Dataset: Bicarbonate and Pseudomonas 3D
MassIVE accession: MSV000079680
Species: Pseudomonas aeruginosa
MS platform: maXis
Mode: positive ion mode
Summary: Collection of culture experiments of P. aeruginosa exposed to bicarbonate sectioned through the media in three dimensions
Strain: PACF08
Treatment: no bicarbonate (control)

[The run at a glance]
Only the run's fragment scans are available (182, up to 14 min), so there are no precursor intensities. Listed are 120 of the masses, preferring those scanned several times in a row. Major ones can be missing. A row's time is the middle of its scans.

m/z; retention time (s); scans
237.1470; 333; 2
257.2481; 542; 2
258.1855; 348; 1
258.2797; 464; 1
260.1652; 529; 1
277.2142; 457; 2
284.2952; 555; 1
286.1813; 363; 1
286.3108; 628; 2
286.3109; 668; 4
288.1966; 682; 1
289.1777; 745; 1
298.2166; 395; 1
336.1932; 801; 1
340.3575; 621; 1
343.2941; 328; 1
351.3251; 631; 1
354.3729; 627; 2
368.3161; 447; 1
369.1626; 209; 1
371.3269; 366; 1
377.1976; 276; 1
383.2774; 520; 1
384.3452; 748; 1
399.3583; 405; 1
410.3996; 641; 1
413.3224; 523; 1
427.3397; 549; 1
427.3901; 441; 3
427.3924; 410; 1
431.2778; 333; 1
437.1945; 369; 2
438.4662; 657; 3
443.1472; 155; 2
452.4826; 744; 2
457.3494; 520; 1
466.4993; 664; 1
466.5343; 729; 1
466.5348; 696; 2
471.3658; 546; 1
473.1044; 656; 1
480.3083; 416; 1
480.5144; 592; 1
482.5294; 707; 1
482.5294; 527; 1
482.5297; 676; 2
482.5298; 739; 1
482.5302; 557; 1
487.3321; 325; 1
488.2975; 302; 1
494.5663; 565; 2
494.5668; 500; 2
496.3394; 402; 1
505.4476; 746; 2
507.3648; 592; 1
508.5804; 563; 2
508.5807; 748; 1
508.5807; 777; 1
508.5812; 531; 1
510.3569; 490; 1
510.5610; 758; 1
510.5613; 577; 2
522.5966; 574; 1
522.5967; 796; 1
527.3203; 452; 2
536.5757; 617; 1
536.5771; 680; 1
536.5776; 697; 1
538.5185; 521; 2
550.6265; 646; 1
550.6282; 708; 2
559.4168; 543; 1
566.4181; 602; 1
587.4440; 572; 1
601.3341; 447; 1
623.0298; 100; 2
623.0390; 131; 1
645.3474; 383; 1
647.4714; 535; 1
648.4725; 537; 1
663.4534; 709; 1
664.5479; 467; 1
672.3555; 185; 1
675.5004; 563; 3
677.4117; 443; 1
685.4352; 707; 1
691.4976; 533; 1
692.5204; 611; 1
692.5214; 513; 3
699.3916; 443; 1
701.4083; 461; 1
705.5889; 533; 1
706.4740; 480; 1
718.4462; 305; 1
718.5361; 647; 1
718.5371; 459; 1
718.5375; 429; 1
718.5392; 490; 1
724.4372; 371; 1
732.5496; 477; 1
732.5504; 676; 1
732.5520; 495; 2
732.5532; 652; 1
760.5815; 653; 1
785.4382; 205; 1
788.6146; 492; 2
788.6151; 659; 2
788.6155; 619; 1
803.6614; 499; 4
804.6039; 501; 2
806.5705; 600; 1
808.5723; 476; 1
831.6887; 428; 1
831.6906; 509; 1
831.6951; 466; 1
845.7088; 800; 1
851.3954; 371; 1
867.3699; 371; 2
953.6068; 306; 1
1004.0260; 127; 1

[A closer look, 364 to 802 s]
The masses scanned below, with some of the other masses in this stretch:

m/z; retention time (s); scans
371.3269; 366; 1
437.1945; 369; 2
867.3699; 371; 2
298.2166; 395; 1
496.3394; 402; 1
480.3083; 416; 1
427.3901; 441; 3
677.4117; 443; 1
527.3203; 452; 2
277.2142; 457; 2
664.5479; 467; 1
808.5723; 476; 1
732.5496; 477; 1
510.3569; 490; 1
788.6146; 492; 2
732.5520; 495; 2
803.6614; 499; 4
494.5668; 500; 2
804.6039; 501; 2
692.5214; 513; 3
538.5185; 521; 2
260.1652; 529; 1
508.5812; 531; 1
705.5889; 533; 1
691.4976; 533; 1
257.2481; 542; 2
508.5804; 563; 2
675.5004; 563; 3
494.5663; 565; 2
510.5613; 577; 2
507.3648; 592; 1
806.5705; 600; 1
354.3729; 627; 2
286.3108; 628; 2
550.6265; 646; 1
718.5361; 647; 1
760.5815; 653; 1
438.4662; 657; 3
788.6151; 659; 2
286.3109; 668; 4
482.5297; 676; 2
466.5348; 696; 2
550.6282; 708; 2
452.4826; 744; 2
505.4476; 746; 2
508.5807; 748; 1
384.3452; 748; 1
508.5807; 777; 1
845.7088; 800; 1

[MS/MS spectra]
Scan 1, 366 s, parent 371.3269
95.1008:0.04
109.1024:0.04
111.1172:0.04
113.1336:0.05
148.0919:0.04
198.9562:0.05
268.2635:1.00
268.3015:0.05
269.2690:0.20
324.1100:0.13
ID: Ion formula C21H43N2O3+; adduct and structure open.
Peak formulas, by exact mass: 111.1172 = C8H15+ | 268.2635 = C17H34NO+ | 268.3015 = C18H38N+

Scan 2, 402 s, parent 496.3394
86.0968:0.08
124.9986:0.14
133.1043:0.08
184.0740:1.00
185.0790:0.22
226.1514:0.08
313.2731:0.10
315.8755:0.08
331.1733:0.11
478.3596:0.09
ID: Ion formula C24H51NO7P+; adduct and structure open. Likely class: Glycerophospholipids.
Peak formulas, by exact mass: 86.0968 = C5H12N+ | 124.9986 = C2H6O4P+ | 313.2731 = C19H37O3+

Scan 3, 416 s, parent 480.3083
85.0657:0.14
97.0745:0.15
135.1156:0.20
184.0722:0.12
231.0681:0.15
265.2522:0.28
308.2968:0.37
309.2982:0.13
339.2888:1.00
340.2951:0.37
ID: Ion formula C23H47NO7P+; adduct and structure open. Likely class: Glycerophospholipids.
Peak formulas, by exact mass: 85.0657 = C5H9O+ | 135.1156 = C10H15+ | 184.0722 = C5H15NO4P+ | 265.2522 = C18H33O+ | 339.2888 = C21H39O3+

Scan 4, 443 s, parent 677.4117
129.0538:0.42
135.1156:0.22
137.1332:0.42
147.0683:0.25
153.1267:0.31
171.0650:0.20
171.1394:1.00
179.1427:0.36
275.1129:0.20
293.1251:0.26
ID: Tentative composition C34H61O13+. This scan alone may not settle the call.

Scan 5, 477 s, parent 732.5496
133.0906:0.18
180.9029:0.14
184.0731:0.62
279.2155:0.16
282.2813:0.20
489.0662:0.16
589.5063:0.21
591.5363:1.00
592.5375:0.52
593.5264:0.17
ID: Tentative composition C40H79NO8P+.
Peak formulas, by exact mass: 184.0731 = C5H15NO4P+ | 279.2155 = C14H31O5+ | 591.5363 = C38H71O4+ | 592.5375 = C34H75NO4P+ | 593.5264 = C34H74O5P+

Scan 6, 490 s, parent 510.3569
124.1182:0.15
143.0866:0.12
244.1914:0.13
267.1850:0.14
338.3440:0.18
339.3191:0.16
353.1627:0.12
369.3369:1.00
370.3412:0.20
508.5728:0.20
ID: LPE 20:0, C25H52NO7P, [M+H]+; lysophosphatidylethanolamine by its class-specific fragments.
Peak formulas, by exact mass: 244.1914 = C13H26NO3+ | 369.3369 = C23H45O3+

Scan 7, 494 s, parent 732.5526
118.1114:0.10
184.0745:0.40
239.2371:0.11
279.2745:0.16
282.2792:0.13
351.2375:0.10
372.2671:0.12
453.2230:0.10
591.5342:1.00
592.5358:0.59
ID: Ion formula C40H79NO8P+; adduct and structure open. Likely class: Glycerophospholipids.
Peak formulas, by exact mass: 239.2371 = C16H31O+ | 282.2792 = C18H36NO+ | 591.5342 = C38H71O4+

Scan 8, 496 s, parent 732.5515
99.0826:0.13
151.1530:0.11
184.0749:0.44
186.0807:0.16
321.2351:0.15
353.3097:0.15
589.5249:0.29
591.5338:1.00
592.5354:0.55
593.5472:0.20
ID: Ion formula C40H79NO8P+; adduct and structure open. Likely class: Glycerophospholipids.
Peak formulas, by exact mass: 184.0749 = C12H10NO+ | 353.3097 = C25H39N+• | 591.5338 = C38H71O4+ | 593.5472 = C38H73O4+

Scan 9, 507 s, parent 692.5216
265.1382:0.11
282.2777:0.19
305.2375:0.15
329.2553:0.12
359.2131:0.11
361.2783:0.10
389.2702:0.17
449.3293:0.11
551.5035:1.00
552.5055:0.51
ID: Level 3: PE 32:0 | C37H74NO8P | [M+H]+.
Peak formulas, by exact mass: 282.2777 = C18H36NO+ | 361.2783 = C26H35N+• | 551.5035 = C35H67O4+

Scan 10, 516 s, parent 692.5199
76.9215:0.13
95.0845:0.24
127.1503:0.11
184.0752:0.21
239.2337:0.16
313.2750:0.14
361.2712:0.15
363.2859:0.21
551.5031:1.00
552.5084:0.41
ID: Ion formula C37H75NO8P+; adduct and structure open. Likely class: Glycerophospholipids.
Peak formulas, by exact mass: 95.0845 = C7H11+ | 184.0752 = C12H10NO+ | 313.2750 = C19H37O3+ | 361.2712 = C23H37O3+ | 551.5031 = C35H67O4+

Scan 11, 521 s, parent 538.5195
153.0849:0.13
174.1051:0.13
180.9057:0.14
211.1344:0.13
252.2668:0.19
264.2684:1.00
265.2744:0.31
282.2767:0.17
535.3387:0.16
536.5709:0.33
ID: [M+H]+ of Cer 18:1;O2/16:0, C34H67NO3 (rule-based lipid annotation).
Peak formulas, by exact mass: 252.2668 = C17H34N+ | 264.2684 = C18H34N+ | 282.2767 = C18H36NO+

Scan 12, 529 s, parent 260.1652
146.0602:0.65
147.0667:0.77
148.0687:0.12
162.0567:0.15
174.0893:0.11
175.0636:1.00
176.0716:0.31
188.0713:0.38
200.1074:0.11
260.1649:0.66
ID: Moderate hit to 2-heptyl-3-hydroxy-4(1H)-Quinolone, CCCCCCCc1[nH]c2ccccc2c(=O)c1O; C16H21NO2 as [M+H]+. The formula is firmer than the structure. (Quinolines and derivatives).
Peak formulas, by exact mass: 146.0602 = C9H8NO+ | 147.0667 = C9H9NO+• | 175.0636 = C10H9NO2+• | 176.0716 = C10H10NO2+ loss of C6H12 | 188.0713 = C11H10NO2+ loss of C5H12 | 200.1074 = C13H14NO+ loss of C3H8O | 260.1649 = C16H22NO2+ (precursor)

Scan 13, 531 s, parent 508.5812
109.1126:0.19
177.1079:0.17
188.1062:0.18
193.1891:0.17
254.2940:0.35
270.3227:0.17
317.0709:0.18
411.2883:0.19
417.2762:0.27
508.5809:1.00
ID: Tentative composition C35H74N+. Much of the strong signal is not assigned to this ion.

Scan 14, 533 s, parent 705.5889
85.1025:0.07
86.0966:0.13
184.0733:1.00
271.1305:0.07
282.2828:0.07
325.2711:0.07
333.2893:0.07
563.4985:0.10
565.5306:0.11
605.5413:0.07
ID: [M+H]+ of SM 34:0;O2, C39H81N2O6P (rule-based lipid annotation).
Peak formulas, by exact mass: 86.0966 = C5H12N+ | 184.0733 = C5H15NO4P+ | 325.2711 = C20H37O3+ | 565.5306 = C35H69N2O3+

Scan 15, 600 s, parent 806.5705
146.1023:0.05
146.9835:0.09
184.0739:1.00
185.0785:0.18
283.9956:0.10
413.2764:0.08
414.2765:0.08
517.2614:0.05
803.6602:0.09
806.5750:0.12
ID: Probably PC 38:6, C46H80NO8P, as [M+H]+.
Peak formulas, by exact mass: 146.9835 = C4H4O4P+ | 184.0739 = C5H15NO4P+ | 283.9956 = C10H7NO7P+ | 806.5750 = C46H81NO8P+ (precursor)

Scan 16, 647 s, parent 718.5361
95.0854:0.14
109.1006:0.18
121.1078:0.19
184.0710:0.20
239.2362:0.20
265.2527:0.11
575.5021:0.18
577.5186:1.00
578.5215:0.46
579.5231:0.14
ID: Ion formula C39H77NO8P+; adduct and structure open. Likely class: Glycerophospholipids.
Peak formulas, by exact mass: 95.0854 = C7H11+ | 109.1006 = C8H13+ | 239.2362 = C16H31O+ | 265.2527 = C18H33O+ | 575.5021 = C37H67O4+ | 577.5186 = C37H69O4+

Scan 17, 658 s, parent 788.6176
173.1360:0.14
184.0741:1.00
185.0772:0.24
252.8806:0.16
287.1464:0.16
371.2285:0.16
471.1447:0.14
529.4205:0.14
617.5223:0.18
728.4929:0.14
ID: [M+H]+ of PC 36:1, C44H86NO8P (rule-based lipid annotation).

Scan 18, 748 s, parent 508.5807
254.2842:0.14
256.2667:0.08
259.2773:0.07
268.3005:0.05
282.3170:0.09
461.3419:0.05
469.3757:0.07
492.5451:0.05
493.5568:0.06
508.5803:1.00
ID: Tentative composition C35H74N+.

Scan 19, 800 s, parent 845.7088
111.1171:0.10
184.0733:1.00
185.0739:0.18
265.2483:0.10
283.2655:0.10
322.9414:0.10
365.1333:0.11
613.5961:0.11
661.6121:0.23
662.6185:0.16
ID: Probably PC O-40:2, C48H94NO7P, as [M+NH4]+.
Peak formulas, by exact mass: 111.1171 = C8H15+ | 184.0733 = C5H15NO4P+

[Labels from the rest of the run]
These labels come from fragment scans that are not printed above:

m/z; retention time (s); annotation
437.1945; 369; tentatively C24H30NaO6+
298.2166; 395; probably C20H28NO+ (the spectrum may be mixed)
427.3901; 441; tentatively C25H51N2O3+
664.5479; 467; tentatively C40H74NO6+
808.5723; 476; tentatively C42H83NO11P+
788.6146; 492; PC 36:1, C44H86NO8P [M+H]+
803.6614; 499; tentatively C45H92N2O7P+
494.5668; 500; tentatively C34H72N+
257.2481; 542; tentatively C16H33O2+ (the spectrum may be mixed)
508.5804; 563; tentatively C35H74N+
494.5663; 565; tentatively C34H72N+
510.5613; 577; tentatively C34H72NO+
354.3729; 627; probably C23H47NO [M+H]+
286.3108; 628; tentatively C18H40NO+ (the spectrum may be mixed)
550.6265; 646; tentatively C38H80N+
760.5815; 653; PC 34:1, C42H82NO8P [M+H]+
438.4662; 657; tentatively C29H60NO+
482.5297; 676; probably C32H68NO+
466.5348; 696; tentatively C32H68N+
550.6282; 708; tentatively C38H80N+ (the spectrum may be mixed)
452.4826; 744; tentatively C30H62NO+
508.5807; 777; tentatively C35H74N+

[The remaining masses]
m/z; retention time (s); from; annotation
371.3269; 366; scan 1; C21H43N2O3+
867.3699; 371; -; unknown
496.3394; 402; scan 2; C24H51NO7P+
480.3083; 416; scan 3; C23H47NO7P+
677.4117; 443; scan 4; tentatively C34H61O13+
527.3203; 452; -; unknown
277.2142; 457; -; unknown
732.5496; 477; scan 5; tentatively C40H79NO8P+
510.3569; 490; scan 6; LPE 20:0, C25H52NO7P [M+H]+
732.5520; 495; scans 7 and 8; C40H79NO8P+
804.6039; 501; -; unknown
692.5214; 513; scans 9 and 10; PE 32:0, C37H74NO8P [M+H]+
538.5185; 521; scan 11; Cer 18:1;O2/16:0, C34H67NO3 [M+H]+
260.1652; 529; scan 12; tentatively 2-heptyl-3-hydroxy-4(1H)-Quinolone or an isomer, C16H21NO2 [M+H]+
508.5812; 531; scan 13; tentatively C35H74N+ (the spectrum may be mixed)
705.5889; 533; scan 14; SM 34:0;O2, C39H81N2O6P [M+H]+
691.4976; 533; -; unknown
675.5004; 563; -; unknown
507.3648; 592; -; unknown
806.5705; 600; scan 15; likely PC 38:6, C46H80NO8P [M+H]+
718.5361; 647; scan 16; C39H77NO8P+
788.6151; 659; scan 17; PC 36:1, C44H86NO8P [M+H]+
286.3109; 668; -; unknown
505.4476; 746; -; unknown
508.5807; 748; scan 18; tentatively C35H74N+
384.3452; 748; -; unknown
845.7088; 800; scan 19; likely PC O-40:2, C48H94NO7P [M+NH4]+